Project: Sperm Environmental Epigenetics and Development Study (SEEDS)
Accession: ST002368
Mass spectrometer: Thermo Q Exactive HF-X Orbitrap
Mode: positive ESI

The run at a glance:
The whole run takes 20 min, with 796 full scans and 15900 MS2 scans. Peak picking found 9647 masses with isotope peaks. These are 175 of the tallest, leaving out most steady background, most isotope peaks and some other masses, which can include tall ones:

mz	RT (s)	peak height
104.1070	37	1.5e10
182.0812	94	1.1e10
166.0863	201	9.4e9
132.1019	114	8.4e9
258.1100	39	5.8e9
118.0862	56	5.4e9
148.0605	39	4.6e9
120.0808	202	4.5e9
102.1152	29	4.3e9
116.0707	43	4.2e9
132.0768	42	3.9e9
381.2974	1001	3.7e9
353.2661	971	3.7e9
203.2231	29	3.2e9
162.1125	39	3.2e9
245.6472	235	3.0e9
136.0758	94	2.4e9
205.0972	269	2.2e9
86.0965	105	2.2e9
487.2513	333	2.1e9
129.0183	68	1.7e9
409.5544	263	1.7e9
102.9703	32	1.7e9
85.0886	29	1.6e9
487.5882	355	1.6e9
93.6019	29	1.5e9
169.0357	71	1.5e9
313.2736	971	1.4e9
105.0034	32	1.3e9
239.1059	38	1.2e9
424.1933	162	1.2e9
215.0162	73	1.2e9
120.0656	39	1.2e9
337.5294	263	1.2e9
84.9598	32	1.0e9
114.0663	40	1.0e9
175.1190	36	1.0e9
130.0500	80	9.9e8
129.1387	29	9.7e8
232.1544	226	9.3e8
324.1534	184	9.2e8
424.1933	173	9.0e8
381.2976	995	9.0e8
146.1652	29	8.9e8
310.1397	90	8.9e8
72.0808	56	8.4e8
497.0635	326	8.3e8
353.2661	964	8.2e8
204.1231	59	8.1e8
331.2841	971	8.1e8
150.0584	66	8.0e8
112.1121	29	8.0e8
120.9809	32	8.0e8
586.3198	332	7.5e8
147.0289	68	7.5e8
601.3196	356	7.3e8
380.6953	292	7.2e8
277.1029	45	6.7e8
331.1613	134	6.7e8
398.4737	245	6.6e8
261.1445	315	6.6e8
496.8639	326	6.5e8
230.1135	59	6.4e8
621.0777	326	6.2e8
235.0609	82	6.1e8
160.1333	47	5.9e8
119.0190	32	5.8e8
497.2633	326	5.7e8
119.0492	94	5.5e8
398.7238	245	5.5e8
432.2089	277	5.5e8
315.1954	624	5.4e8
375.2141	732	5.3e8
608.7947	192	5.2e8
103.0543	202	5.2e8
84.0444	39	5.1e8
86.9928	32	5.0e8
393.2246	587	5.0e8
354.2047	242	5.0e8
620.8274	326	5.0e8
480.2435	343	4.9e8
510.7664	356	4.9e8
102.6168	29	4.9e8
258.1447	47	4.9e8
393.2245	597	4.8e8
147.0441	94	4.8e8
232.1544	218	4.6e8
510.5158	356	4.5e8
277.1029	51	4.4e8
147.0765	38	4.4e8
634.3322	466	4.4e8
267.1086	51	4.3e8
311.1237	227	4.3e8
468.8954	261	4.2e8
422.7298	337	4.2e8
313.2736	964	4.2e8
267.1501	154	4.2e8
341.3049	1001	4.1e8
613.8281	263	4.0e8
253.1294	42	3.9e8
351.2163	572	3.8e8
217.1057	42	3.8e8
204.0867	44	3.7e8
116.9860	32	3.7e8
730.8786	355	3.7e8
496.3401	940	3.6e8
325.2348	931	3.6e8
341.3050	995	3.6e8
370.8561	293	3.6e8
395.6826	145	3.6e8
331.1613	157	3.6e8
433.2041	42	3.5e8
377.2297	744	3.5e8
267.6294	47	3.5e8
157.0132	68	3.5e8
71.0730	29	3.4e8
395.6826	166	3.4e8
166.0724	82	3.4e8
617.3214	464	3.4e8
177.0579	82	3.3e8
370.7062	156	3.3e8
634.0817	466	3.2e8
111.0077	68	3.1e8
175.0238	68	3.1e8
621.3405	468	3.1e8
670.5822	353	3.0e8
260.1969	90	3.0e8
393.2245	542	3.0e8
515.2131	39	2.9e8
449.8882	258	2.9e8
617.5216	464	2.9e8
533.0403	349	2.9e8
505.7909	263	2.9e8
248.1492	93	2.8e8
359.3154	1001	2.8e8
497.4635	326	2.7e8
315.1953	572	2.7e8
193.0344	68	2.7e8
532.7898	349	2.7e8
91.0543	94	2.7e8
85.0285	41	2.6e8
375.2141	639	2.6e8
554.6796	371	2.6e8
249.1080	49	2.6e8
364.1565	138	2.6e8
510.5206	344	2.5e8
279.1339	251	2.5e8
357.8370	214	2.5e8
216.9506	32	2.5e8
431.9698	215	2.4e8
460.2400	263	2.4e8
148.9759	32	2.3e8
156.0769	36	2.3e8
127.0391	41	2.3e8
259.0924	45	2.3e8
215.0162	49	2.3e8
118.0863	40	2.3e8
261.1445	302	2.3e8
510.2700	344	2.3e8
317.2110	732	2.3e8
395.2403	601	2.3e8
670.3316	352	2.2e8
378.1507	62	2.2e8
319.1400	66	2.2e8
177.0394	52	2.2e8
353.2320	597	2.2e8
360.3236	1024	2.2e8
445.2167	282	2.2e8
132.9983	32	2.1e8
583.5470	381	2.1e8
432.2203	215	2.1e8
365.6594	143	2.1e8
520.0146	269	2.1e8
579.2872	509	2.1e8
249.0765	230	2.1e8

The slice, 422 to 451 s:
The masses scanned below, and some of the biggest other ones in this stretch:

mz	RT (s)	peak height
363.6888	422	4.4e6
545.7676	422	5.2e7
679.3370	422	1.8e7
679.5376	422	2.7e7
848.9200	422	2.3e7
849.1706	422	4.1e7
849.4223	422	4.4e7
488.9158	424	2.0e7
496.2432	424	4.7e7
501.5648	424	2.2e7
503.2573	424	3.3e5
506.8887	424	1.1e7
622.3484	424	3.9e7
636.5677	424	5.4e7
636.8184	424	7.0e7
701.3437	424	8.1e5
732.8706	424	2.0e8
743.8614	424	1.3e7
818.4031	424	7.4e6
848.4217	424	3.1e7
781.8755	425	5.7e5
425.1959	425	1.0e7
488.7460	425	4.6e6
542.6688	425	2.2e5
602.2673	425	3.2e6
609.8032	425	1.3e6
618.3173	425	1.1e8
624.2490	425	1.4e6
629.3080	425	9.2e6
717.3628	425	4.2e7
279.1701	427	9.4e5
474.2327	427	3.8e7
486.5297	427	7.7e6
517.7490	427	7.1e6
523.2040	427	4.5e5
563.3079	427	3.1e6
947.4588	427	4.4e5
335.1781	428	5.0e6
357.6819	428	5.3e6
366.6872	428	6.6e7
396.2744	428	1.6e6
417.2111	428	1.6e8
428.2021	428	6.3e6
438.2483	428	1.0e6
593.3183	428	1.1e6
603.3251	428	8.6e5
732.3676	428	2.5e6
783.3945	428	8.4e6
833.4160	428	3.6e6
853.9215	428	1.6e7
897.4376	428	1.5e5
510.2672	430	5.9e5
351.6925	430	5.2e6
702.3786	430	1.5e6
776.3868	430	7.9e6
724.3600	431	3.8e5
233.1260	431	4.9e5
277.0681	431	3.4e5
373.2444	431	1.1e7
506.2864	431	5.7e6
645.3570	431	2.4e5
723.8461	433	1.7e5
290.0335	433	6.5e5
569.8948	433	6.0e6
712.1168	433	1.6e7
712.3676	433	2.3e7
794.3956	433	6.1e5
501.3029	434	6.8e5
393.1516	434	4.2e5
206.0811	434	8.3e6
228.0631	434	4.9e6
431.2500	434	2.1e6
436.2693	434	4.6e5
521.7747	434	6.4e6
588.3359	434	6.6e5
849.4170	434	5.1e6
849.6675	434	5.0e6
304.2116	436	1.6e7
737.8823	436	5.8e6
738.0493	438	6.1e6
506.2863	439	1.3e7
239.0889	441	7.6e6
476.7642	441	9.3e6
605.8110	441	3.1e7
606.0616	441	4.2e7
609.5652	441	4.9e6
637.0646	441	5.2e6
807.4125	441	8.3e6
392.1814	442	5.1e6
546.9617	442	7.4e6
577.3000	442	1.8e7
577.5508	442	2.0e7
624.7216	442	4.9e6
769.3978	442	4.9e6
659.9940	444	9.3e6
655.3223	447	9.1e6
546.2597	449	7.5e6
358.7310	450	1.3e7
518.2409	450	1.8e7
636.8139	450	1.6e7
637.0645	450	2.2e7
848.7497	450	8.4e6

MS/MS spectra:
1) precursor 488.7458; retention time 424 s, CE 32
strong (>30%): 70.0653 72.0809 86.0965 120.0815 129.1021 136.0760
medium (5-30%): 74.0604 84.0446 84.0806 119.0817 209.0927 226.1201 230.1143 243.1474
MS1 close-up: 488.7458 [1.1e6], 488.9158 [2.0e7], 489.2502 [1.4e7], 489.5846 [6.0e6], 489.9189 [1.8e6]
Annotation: Low-mass fragments fit 136.0760 C8H10NO+, 129.1021 C6H13N2O+, 119.0817 C4H11N2O2+, 86.0965 C5H12N+, 84.0806 C5H10N+, 84.0446 C4H6NO+, 74.0604 C3H8NO+, 72.0809 C4H10N+, 70.0653 C4H8N+. Commonly read as 136.0760 (tyrosine immonium), 86.0965 (leucine or isoleucine immonium), 84.0806 (lysine or pipecolate immonium), though other structures fit. The spectrum may be mixed.

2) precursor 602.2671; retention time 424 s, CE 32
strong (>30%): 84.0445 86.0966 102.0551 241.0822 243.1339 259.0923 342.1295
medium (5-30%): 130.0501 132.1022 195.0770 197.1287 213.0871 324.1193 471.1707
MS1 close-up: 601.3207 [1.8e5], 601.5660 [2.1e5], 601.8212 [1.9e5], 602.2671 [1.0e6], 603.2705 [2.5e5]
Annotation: Low-mass fragments fit 132.1022 C6H14NO2+, 130.0501 C5H8NO3+, 102.0551 C4H8NO2+, 86.0966 C5H12N+, 84.0445 C4H6NO+. Commonly read as 86.0966 (leucine or isoleucine immonium), 84.0445 (glutamate or glutamine fragment), though other structures fit.

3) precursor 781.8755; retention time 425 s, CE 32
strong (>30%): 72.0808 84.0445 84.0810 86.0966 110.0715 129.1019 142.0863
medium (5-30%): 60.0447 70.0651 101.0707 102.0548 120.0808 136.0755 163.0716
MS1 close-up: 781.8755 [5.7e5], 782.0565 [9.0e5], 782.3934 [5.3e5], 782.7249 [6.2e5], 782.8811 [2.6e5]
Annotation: Low-mass fragments fit 142.0863 C7H12NO2+, 136.0755 C8H10NO+, 120.0808 C8H10N+, 110.0715 C5H8N3+, 102.0548 C4H8NO2+, 101.0707 C4H9N2O+, 86.0966 C5H12N+, 84.0810 C5H10N+, 84.0445 C4H6NO+, 72.0808 C4H10N+, 70.0651 C4H8N+, 60.0447 C2H6NO+. Commonly read as 136.0755 (tyrosine immonium), 120.0808 (phenylalanine immonium), 110.0715 (histidine immonium), though other structures fit. The spectrum may be mixed.

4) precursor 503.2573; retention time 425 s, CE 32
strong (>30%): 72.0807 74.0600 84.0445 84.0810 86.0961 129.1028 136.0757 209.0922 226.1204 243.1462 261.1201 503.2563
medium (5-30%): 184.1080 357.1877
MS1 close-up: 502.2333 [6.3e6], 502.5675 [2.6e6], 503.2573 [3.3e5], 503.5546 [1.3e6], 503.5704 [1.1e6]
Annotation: Tentative composition C19H35N8O8+. (p = 0.53) The spectrum may be mixed.
Assigned peaks:
  m/z 503.2563 C19H35N8O8+ (precursor)
  m/z 357.1877 C14H25N6O5+
  m/z 243.1462 C10H19N4O3+
  m/z 226.1204 C12H18O4+•
  m/z 209.0922 C10H13N2O3+
  m/z 184.1080 C8H14N3O2+
  m/z 136.0757 C8H10NO+
  m/z 129.1028 C6H13N2O+
  m/z 86.0961 C5H12N+
  m/z 84.0810 C5H10N+
  m/z 84.0445 C4H6NO+
  m/z 74.0600 C3H8NO+
  m/z 72.0807 C4H10N+

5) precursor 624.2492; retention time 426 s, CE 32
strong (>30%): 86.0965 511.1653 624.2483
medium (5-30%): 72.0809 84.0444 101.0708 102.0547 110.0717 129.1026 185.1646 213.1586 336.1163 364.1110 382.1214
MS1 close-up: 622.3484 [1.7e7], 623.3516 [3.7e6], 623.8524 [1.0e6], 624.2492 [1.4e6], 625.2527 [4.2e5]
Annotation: Low-mass fragments fit 129.1026 C6H13N2O+, 110.0717 C5H8N3+, 102.0547 C4H8NO2+, 101.0708 C4H9N2O+, 86.0965 C5H12N+, 84.0444 C4H6NO+, 72.0809 C4H10N+. Commonly read as 110.0717 (histidine immonium), 86.0965 (leucine or isoleucine immonium), 84.0444 (glutamate or glutamine fragment), though other structures fit.

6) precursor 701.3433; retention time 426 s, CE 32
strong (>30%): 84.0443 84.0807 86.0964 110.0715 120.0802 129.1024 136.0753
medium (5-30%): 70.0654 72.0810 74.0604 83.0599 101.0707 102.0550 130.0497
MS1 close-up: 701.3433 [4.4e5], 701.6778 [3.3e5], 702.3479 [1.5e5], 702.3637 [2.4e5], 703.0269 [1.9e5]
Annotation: Ranked ion formulas (unconfirmed): C40H48F2N4O3P+, score 0.39; C39H44F3N6O3+, score 0.37; C37H49F3N4O4P+, score 0.21. Low-mass fragments fit 130.0497 C5H8NO3+, 129.1024 C6H13N2O+, 110.0715 C5H8N3+, 102.0550 C4H8NO2+, 101.0707 C4H9N2O+, 86.0964 C5H12N+, 84.0807 C5H10N+, 84.0443 C4H6NO+, 83.0599 C4H7N2+, 74.0604 C3H8NO+, 72.0810 C4H10N+, 70.0654 C4H8N+. Commonly read as 110.0715 (histidine immonium), 86.0964 (leucine or isoleucine immonium), 84.0807 (lysine or pipecolate immonium), though other structures fit.

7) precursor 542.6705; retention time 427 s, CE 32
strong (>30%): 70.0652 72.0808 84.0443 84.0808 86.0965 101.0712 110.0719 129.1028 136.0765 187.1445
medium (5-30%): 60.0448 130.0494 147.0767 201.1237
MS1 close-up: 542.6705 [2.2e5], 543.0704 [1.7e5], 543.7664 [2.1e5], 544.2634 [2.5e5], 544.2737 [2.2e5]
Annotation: Low-mass fragments fit 147.0767 C5H11N2O3+, 130.0494 C5H8NO3+, 129.1028 C6H13N2O+, 101.0712 C4H9N2O+, 86.0965 C5H12N+, 84.0808 C5H10N+, 84.0443 C4H6NO+, 72.0808 C4H10N+, 70.0652 C4H8N+, 60.0448 C2H6NO+. Commonly read as 86.0965 (leucine or isoleucine immonium), 84.0808 (lysine or pipecolate immonium), 84.0443 (glutamate or glutamine fragment), though other structures fit. The spectrum may be mixed.

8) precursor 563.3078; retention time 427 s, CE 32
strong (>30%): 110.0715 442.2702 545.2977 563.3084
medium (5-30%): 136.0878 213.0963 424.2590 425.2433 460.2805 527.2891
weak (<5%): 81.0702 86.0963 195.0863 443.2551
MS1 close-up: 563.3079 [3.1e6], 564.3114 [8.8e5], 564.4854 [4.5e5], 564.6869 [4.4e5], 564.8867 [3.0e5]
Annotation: Tentative composition C28H43N4O8+. (p = 0.59).
Assigned peaks:
  m/z 563.3084 C28H43N4O8+ (precursor)
  m/z 545.2977 C28H41N4O7+
  m/z 460.2805 C25H38N3O5+
  m/z 443.2551 C25H35N2O5+
  m/z 442.2702 C25H36N3O4+
  m/z 425.2433 C25H33N2O4+
  m/z 424.2590 C25H34N3O3+
  m/z 213.0963 C7H17O7+
  m/z 195.0863 C7H15O6+
  m/z 136.0878 C7H10N3+
  m/z 110.0715 C5H8N3+
  m/z 86.0963 C5H12N+
  m/z 81.0702 C6H9+

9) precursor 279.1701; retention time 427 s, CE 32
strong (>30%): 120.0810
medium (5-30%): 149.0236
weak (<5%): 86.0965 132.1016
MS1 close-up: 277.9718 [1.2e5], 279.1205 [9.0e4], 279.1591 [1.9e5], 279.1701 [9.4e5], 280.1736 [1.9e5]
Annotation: [M+H]+ of C15H22N2O3; a weak lead is H-Phe-Leu-OH, CC(C)CC(NC(=O)C(N)Cc1ccccc1)C(=O)O or something close to it. (p = 0.54). Likely class: Carboxylic acids and derivatives.
Assigned peaks:
  m/z 149.0236 C8H5O3+
  m/z 120.0810 C8H10N+

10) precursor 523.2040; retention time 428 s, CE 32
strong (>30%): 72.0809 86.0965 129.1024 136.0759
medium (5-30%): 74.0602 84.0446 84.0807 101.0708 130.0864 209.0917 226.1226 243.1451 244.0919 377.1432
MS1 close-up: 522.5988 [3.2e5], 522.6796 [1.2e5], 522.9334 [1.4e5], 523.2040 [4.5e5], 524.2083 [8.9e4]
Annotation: Ranked ion formulas (unconfirmed): C23H31N4O10+, score 0.18. Low-mass fragments fit 136.0759 C8H10NO+, 130.0864 C6H12NO2+, 129.1024 C6H13N2O+, 101.0708 C4H9N2O+, 86.0965 C5H12N+, 84.0807 C5H10N+, 84.0446 C4H6NO+, 74.0602 C3H8NO+, 72.0809 C4H10N+. Commonly read as 136.0759 (tyrosine immonium), 86.0965 (leucine or isoleucine immonium), 84.0807 (lysine or pipecolate immonium), though other structures fit. The spectrum may be mixed.

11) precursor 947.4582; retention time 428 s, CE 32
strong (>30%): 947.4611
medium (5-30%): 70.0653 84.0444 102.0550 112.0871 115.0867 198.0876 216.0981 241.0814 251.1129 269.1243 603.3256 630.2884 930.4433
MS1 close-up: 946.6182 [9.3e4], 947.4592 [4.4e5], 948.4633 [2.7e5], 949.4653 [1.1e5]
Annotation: Low-mass fragments fit 115.0867 C5H11N2O+, 112.0871 C5H10N3+, 102.0550 C4H8NO2+, 84.0444 C4H6NO+, 70.0653 C4H8N+. Commonly read as 84.0444 (glutamate or glutamine fragment), 70.0653 (proline immonium), though other structures fit.

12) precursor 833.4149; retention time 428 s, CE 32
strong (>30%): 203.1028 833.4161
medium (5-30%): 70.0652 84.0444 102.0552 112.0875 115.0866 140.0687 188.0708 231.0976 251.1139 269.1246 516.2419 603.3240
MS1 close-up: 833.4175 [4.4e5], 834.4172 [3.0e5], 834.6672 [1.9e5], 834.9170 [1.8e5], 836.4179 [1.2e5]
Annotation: Likely formula C37H56N10O12 ([M+H]+, ion C37H57N10O12+). (p = 0.81).
Assigned peaks:
  m/z 833.4161 C37H57N10O12+ (precursor)
  m/z 516.2419 C20H34N7O9+
  m/z 269.1246 C11H17N4O4+
  m/z 251.1139 C11H15N4O3+
  m/z 231.0976 C9H15N2O5+
  m/z 203.1028 C8H15N2O4+
  m/z 188.0708 C11H10NO2+
  m/z 115.0866 C5H11N2O+
  m/z 112.0875 C5H10N3+
  m/z 102.0552 C4H8NO2+
  m/z 84.0444 C4H6NO+
  m/z 70.0652 C4H8N+

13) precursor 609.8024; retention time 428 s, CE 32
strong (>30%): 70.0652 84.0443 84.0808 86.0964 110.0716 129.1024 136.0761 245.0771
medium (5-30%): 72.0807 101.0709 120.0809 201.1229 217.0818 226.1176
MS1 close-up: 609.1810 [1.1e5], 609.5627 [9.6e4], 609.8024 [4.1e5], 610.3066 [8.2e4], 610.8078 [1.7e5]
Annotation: Low-mass fragments fit 136.0761 C8H10NO+, 129.1024 C6H13N2O+, 120.0809 C8H10N+, 110.0716 C5H8N3+, 101.0709 C4H9N2O+, 86.0964 C5H12N+, 84.0808 C5H10N+, 84.0443 C4H6NO+, 72.0807 C4H10N+, 70.0652 C4H8N+. Commonly read as 136.0761 (tyrosine immonium), 120.0809 (phenylalanine immonium), 110.0716 (histidine immonium), though other structures fit. The spectrum may be mixed.

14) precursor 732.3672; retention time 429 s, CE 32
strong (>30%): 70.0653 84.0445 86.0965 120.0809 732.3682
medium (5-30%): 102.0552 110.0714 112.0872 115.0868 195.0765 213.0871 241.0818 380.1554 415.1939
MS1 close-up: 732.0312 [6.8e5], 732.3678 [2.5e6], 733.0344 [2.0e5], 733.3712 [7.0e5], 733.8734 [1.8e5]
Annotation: Low-mass fragments fit 120.0809 C8H10N+, 115.0868 C5H11N2O+, 112.0872 C5H10N3+, 110.0714 C5H8N3+, 102.0552 C4H8NO2+, 86.0965 C5H12N+, 84.0445 C4H6NO+, 70.0653 C4H8N+. Commonly read as 120.0809 (phenylalanine immonium), 110.0714 (histidine immonium), 86.0965 (leucine or isoleucine immonium), though other structures fit.

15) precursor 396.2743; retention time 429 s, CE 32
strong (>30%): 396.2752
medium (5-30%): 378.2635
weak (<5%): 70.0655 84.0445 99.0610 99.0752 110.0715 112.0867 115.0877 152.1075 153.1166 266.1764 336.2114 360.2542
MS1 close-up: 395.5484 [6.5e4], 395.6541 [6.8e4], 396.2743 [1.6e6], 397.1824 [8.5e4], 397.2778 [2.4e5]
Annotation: The ion is C22H38NO5+.

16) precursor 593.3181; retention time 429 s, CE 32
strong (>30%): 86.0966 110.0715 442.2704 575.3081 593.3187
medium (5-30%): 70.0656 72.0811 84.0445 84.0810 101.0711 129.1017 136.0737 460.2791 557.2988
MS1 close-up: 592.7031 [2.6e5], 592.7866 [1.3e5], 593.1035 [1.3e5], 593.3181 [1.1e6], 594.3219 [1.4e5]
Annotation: Ranked ion formulas (unconfirmed): C29H45N4O9+, score 0.46; C21H49N6O11S+, score 0.17. Losses from the precursor: H2O to 575.3081, 2 H2O to 557.2988. Low-mass fragments fit 110.0715 C5H8N3+, 101.0711 C4H9N2O+, 86.0966 C5H12N+, 84.0810 C5H10N+, 84.0445 C4H6NO+, 72.0811 C4H10N+, 70.0656 C4H8N+. Commonly read as 110.0715 (histidine immonium), 86.0966 (leucine or isoleucine immonium), 84.0810 (lysine or pipecolate immonium), though other structures fit.

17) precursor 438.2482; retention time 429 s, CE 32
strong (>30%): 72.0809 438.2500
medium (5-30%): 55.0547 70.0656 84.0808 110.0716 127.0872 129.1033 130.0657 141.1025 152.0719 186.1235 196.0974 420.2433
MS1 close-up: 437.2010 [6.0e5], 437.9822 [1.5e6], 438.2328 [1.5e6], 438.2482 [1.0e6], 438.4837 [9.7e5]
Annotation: The ion is C23H36NO7+. A better scan would help confirm this. (p = 0.96) The spectrum may be mixed.
Assigned peaks:
  m/z 438.2500 C23H36NO7+ (precursor)
  m/z 196.0974 C10H14NO3+
  m/z 130.0657 C9H8N+
  m/z 84.0808 C5H10N+
  m/z 72.0809 C4H10N+
  m/z 70.0656 C4H8N+
  m/z 55.0547 C4H7+

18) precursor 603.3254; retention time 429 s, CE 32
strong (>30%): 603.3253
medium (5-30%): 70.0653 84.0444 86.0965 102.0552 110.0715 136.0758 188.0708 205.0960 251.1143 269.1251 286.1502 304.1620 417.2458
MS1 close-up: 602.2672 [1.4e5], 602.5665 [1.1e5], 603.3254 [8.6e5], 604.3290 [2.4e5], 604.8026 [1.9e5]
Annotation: Elutes with scan 12, whose fragments include this mass, so it may be a piece formed before the scan. From this scan alone: Ranked ion formulas (unconfirmed): C27H47N4O11+, score 0.10. Low-mass fragments fit 136.0758 C8H10NO+, 110.0715 C5H8N3+, 102.0552 C4H8NO2+, 86.0965 C5H12N+, 84.0444 C4H6NO+, 70.0653 C4H8N+. Commonly read as 136.0758 (tyrosine immonium), 110.0715 (histidine immonium), 86.0965 (leucine or isoleucine immonium), though other structures fit.

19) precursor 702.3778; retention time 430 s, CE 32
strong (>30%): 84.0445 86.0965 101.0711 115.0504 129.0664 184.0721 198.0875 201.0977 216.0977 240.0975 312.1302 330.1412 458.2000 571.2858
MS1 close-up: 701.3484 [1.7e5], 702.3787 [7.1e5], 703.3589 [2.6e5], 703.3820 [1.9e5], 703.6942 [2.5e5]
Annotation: Ranked ion formulas (unconfirmed): C28H56N5O15+, score 0.20. Low-mass fragments fit 129.0664 C5H9N2O2+, 115.0504 C4H7N2O2+, 101.0711 C4H9N2O+, 86.0965 C5H12N+, 84.0445 C4H6NO+. Commonly read as 84.0445 (glutamate or glutamine fragment), though other structures fit.

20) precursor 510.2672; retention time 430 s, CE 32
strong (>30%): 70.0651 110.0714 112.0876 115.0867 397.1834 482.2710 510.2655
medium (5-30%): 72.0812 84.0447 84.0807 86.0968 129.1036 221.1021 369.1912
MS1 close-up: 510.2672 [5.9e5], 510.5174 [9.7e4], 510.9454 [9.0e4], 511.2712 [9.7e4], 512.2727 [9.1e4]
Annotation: Low-mass fragments fit 115.0867 C5H11N2O+, 110.0714 C5H8N3+, 86.0968 C5H12N+, 84.0807 C5H10N+, 84.0447 C4H6NO+, 72.0812 C4H10N+, 70.0651 C4H8N+. Commonly read as 110.0714 (histidine immonium), 86.0968 (leucine or isoleucine immonium), 84.0447 (glutamate or glutamine fragment), though other structures fit.

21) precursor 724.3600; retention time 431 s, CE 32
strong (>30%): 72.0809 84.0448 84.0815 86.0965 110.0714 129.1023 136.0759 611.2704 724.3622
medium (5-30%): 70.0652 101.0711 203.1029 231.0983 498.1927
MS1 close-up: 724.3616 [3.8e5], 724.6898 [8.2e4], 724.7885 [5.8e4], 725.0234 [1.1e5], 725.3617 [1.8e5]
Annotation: Likely formula C29H51N9O11 ([M+Na]+, ion C29H51N9NaO11+). Another ion of the same compound would help confirm this. (p = 0.88).
Assigned peaks:
  m/z 724.3622 C29H51N9NaO11+ (precursor)
  m/z 498.1927 C17H29N7NaO9+
  m/z 203.1029 C8H15N2O4+
  m/z 136.0759 C8H10NO+
  m/z 129.1023 C6H13N2O+
  m/z 110.0714 C5H8N3+
  m/z 101.0711 C4H9N2O+
  m/z 86.0965 C5H12N+
  m/z 84.0815 C5H10N+
  m/z 84.0448 C4H6NO+
  m/z 72.0809 C4H10N+
  m/z 70.0652 C4H8N+

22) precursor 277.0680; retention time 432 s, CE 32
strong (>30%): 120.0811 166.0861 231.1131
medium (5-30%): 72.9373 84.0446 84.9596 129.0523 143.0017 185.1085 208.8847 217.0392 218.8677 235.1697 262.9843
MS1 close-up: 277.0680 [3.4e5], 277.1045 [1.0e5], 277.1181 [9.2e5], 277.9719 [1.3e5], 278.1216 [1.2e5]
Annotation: Low-mass fragments fit 84.0446 C4H6NO+. Commonly read as 84.0446 (glutamate or glutamine fragment), though other structures fit. The spectrum may be mixed.

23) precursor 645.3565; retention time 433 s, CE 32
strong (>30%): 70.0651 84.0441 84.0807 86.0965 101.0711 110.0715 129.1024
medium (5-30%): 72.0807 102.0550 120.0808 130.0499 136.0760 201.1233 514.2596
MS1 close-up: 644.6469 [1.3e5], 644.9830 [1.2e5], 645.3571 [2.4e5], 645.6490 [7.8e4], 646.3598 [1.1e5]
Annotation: Low-mass fragments fit 136.0760 C8H10NO+, 130.0499 C5H8NO3+, 129.1024 C6H13N2O+, 120.0808 C8H10N+, 110.0715 C5H8N3+, 102.0550 C4H8NO2+, 101.0711 C4H9N2O+, 86.0965 C5H12N+, 84.0807 C5H10N+, 84.0441 C4H6NO+, 72.0807 C4H10N+, 70.0651 C4H8N+. Commonly read as 136.0760 (tyrosine immonium), 120.0808 (phenylalanine immonium), 110.0715 (histidine immonium), though other structures fit. The spectrum may be mixed.

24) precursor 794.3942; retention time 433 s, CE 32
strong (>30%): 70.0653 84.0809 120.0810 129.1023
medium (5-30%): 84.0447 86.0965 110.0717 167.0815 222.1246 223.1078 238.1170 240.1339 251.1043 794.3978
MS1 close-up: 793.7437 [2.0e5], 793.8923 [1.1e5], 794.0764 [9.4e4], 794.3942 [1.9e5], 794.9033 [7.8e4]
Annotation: Low-mass fragments fit 167.0815 C8H11N2O2+, 129.1023 C6H13N2O+, 120.0810 C8H10N+, 110.0717 C5H8N3+, 86.0965 C5H12N+, 84.0809 C5H10N+, 84.0447 C4H6NO+, 70.0653 C4H8N+. Commonly read as 120.0810 (phenylalanine immonium), 110.0717 (histidine immonium), 86.0965 (leucine or isoleucine immonium), though other structures fit. The spectrum may be mixed.

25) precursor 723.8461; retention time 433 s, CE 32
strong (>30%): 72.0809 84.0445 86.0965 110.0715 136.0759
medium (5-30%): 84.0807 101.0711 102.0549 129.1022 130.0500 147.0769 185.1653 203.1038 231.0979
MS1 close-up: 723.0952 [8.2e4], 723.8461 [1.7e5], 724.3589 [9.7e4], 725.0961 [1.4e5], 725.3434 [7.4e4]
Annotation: Low-mass fragments fit 147.0769 C5H11N2O3+, 136.0759 C8H10NO+, 130.0500 C5H8NO3+, 129.1022 C6H13N2O+, 110.0715 C5H8N3+, 102.0549 C4H8NO2+, 101.0711 C4H9N2O+, 86.0965 C5H12N+, 84.0807 C5H10N+, 84.0445 C4H6NO+, 72.0809 C4H10N+. Commonly read as 136.0759 (tyrosine immonium), 110.0715 (histidine immonium), 86.0965 (leucine or isoleucine immonium), though other structures fit. The spectrum may be mixed.

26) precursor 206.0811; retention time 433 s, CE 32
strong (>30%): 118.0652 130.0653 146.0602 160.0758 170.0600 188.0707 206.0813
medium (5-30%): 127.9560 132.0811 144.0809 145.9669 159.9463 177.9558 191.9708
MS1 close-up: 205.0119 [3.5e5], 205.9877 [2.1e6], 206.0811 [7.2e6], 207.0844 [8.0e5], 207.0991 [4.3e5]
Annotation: Putatively Indolelactic acid (C11H11NO3, [M+H]+): O=C(O)C(O)Cc1c[nH]c2ccccc12 Stereochemistry is not determined.
Assigned peaks:
  m/z 206.0813 C11H12NO3+ (precursor)
  m/z 188.0707 C11H10NO2+
  m/z 170.0600 C11H8NO+
  m/z 160.0758 C10H10NO+
  m/z 146.0602 C9H8NO+
  m/z 144.0809 C10H10N+
  m/z 132.0811 C9H10N+ (piece *Cc1c[nH]c2ccccc12)
  m/z 130.0653 C9H8N+ indolylmethyl (quinolinium)
  m/z 118.0652 C8H8N+ (piece *c1c[nH]c2ccccc12)

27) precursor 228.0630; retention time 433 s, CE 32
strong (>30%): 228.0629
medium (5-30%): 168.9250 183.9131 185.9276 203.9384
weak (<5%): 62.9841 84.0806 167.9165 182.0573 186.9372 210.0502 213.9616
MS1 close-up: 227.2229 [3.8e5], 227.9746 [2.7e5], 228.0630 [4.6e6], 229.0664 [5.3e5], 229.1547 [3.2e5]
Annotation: Appears at about the same time as scan 26, and the two masses fit one molecule, C11H11NO3, as [M+H]+ there and [M+Na]+ here. That would make the ion C11H11NNaO3+.

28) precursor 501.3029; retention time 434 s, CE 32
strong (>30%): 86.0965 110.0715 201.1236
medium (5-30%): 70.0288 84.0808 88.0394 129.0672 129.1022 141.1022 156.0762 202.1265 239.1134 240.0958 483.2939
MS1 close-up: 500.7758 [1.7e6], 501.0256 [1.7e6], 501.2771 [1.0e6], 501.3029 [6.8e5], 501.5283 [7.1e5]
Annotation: Likely formula C22H40N6O7 ([M+H]+, ion C22H41N6O7+). (p = 0.98).
Assigned peaks:
  m/z 483.2939 C22H39N6O6+
  m/z 201.1236 C9H17N2O3+
  m/z 156.0762 C6H10N3O2+
  m/z 141.1022 C7H13N2O+
  m/z 129.1022 C6H13N2O+
  m/z 110.0715 C5H8N3+
  m/z 88.0394 C3H6NO2+
  m/z 86.0965 C5H12N+
  m/z 84.0808 C5H10N+
  m/z 70.0288 C3H4NO+

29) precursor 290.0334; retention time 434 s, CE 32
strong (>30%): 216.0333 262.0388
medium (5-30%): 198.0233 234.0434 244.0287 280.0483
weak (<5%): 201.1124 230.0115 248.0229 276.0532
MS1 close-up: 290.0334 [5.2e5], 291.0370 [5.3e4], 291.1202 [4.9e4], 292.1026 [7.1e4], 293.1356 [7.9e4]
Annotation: Reads as calcium adduct ion (CaC12H12NO5+). (p = 0.55)

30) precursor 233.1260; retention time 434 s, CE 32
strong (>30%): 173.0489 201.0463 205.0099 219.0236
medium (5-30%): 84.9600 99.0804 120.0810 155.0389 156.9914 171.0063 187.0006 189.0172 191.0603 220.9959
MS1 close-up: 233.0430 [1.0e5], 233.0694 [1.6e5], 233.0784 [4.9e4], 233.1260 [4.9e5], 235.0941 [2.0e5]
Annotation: The ion is C11H18N2NaO2+. Another ion of the same compound would help confirm this. Much of the strong signal is not assigned to this ion.

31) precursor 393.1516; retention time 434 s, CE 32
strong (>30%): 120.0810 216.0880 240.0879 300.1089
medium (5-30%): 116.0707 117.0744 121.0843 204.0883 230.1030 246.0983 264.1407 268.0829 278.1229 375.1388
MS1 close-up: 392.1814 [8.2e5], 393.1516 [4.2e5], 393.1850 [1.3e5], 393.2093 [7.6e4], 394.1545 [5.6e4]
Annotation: Tentatively COC(=O)NC(C(=O)OC)C(O)Cc1c(C)nc2n(C)c3nc[nH]c3c(=O)n12 (C16H20N6O6, [M+H]+). (p = 0.63). Likely class: Carboxylic acids and derivatives.
Structure candidates for C16H20N6O6 [M+H]+, most likely first:
  63% COC(=O)NC(C(=O)OC)C(O)Cc1c(C)nc2n(C)c3nc[nH]c3c(=O)n12
  3% COC(=O)NC(CC(O)c1c(C)nc2n(C)c3nc[nH]c3c(=O)n12)C(=O)OC (in silico)
  34% other
Assigned peaks:
  m/z 300.1089 C14H14N5O3+
  m/z 268.0829 C13H10N5O2+
  m/z 240.0879 C12H10N5O+
  m/z 216.0880 C10H10N5O+
  m/z 204.0883 C9H10N5O+
  m/z 120.0810 C8H10N+
  m/z 116.0707 C5H10NO2+

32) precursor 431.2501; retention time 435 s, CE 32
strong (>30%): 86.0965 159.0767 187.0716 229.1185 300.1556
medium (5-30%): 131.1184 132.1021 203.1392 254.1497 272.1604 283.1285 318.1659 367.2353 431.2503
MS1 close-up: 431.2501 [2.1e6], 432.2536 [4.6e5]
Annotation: Likely formula C19H34N4O7 ([M+H]+, ion C19H35N4O7+). (p = 1.00).
Assigned peaks:
  m/z 431.2503 C19H35N4O7+ (precursor)
  m/z 367.2353 C18H31N4O4+
  m/z 318.1659 C13H24N3O6+
  m/z 300.1556 C13H22N3O5+
  m/z 283.1285 C13H19N2O5+
  m/z 272.1604 C12H22N3O4+
  m/z 254.1497 C12H20N3O3+
  m/z 229.1185 C10H17N2O4+
  m/z 203.1392 C9H19N2O3+
  m/z 187.0716 C7H11N2O4+
  m/z 159.0767 C6H11N2O3+
  m/z 132.1021 C6H14NO2+
  m/z 131.1184 C6H15N2O+
  m/z 86.0965 C5H12N+

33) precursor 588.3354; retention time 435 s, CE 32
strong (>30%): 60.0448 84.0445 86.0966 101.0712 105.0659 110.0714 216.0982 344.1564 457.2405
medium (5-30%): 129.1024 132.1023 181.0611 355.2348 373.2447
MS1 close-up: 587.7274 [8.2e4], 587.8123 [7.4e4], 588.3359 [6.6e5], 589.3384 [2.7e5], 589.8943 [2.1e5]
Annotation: Likely formula C25H45N7O9 ([M+H]+, ion C25H46N7O9+). (p = 0.99). Likely class: Carboxylic acids and derivatives.
Assigned peaks:
  m/z 457.2405 C19H33N6O7+
  m/z 373.2447 C17H33N4O5+
  m/z 355.2348 C17H31N4O4+
  m/z 344.1564 C13H22N5O6+
  m/z 216.0982 C8H14N3O4+
  m/z 181.0611 C8H9N2O3+
  m/z 132.1023 C6H14NO2+
  m/z 129.1024 C6H13N2O+
  m/z 110.0714 C5H8N3+
  m/z 105.0659 C3H9N2O2+
  m/z 101.0712 C4H9N2O+
  m/z 86.0966 C5H12N+
  m/z 84.0445 C4H6NO+
  m/z 60.0448 C2H6NO+

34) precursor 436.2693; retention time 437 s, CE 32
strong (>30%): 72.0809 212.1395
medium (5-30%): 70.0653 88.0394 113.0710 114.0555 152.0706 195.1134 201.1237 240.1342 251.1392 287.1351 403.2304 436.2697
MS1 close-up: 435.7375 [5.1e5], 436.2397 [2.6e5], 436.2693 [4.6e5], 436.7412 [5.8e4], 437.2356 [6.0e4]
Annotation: The ion is C24H38NO6+. A better scan would help confirm this. The spectrum may be mixed.

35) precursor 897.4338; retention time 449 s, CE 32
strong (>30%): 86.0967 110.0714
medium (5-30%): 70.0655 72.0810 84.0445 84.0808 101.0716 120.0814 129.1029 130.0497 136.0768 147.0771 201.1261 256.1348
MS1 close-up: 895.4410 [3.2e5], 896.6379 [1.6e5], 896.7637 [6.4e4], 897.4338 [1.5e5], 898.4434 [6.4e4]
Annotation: Low-mass fragments fit 147.0771 C5H11N2O3+, 130.0497 C5H8NO3+, 129.1029 C6H13N2O+, 120.0814 C8H10N+, 110.0714 C5H8N3+, 101.0716 C4H9N2O+, 86.0967 C5H12N+, 84.0808 C5H10N+, 84.0445 C4H6NO+, 72.0810 C4H10N+, 70.0655 C4H8N+. Commonly read as 110.0714 (histidine immonium), 86.0967 (leucine or isoleucine immonium), 84.0808 (lysine or pipecolate immonium), though other structures fit.

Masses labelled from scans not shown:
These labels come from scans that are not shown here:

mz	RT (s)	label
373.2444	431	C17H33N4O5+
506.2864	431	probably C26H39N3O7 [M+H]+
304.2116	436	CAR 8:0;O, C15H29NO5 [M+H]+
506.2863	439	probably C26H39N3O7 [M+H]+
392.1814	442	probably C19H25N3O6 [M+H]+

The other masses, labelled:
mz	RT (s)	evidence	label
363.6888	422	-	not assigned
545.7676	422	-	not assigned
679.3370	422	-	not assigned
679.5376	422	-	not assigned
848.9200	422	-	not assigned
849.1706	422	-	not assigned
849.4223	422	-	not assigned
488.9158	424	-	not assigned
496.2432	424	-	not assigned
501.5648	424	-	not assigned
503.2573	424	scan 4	tentatively C19H35N8O8+ (the spectrum may be mixed)
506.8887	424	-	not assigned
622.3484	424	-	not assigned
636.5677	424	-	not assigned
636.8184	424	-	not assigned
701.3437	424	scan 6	not assigned
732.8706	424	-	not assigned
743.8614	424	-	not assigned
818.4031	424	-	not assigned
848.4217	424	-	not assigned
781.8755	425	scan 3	not assigned
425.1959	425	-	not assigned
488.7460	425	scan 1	not assigned
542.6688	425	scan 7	not assigned
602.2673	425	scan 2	not assigned
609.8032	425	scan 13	not assigned
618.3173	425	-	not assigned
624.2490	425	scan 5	not assigned
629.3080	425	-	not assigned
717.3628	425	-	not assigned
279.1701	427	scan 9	tentatively H-Phe-Leu-OH or an isomer, C15H22N2O3 [M+H]+
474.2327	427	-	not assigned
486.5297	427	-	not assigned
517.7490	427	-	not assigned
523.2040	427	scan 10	not assigned
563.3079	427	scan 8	tentatively C28H43N4O8+
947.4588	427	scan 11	not assigned
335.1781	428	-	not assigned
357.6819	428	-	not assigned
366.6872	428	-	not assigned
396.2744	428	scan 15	probably C22H38NO5+
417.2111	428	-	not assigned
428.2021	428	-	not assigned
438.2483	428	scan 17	probably C23H36NO7+ (the spectrum may be mixed)
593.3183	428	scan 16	not assigned
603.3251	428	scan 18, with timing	probably an in-source fragment of the molecule that gives 833.4160 (C37H56N10O12)
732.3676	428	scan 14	not assigned
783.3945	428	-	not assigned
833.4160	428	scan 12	probably C37H56N10O12 [M+H]+
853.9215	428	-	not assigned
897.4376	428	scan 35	not assigned
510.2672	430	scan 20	not assigned
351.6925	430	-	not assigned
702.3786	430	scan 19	not assigned
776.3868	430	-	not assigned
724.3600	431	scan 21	probably C29H51N9O11 [M+Na]+
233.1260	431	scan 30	probably C11H18N2NaO2+ (the spectrum may be mixed)
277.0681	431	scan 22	not assigned
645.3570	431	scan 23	not assigned
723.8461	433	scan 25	not assigned
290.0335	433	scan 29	probably a calcium adduct ion
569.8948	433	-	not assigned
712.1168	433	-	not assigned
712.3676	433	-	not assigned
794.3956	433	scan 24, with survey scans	probably an isotope peak of 793.8944
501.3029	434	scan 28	probably C22H40N6O7 [M+H]+
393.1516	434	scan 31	tentatively COC(=O)NC(C(=O)OC)C(O)Cc1c(C)nc2n(C)c3nc[nH]c3c(=O)n12, C16H20N6O6 [M+H]+
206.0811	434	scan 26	putatively Indolelactic acid, C11H11NO3 [M+H]+
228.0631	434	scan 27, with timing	probably [M+Na]+ of the molecule that gives 206.0811 (putatively Indolelactic acid)
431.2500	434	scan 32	probably C19H34N4O7 [M+H]+
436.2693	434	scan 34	probably C24H38NO6+ (the spectrum may be mixed)
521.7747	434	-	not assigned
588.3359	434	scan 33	probably C25H45N7O9 [M+H]+
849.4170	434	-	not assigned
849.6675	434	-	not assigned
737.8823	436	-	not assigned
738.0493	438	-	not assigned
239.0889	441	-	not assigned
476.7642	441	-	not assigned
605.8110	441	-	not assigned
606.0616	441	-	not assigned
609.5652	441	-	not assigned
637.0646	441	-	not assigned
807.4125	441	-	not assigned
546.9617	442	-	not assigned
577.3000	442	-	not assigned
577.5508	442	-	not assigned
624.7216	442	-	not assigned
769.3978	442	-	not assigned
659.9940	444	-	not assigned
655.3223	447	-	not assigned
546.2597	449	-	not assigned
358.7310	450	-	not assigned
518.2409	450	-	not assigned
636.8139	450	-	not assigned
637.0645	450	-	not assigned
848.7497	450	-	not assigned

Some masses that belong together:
- At 428 s, 2 masses probably come from one molecule, C37H56N10O12: 833.4160 [M+H]+ and 603.3251 fragment.
- At 434 s, 2 masses probably come from one molecule, putatively Indolelactic acid (C11H11NO3): 206.0811 [M+H]+ and 228.0631 [M+Na]+.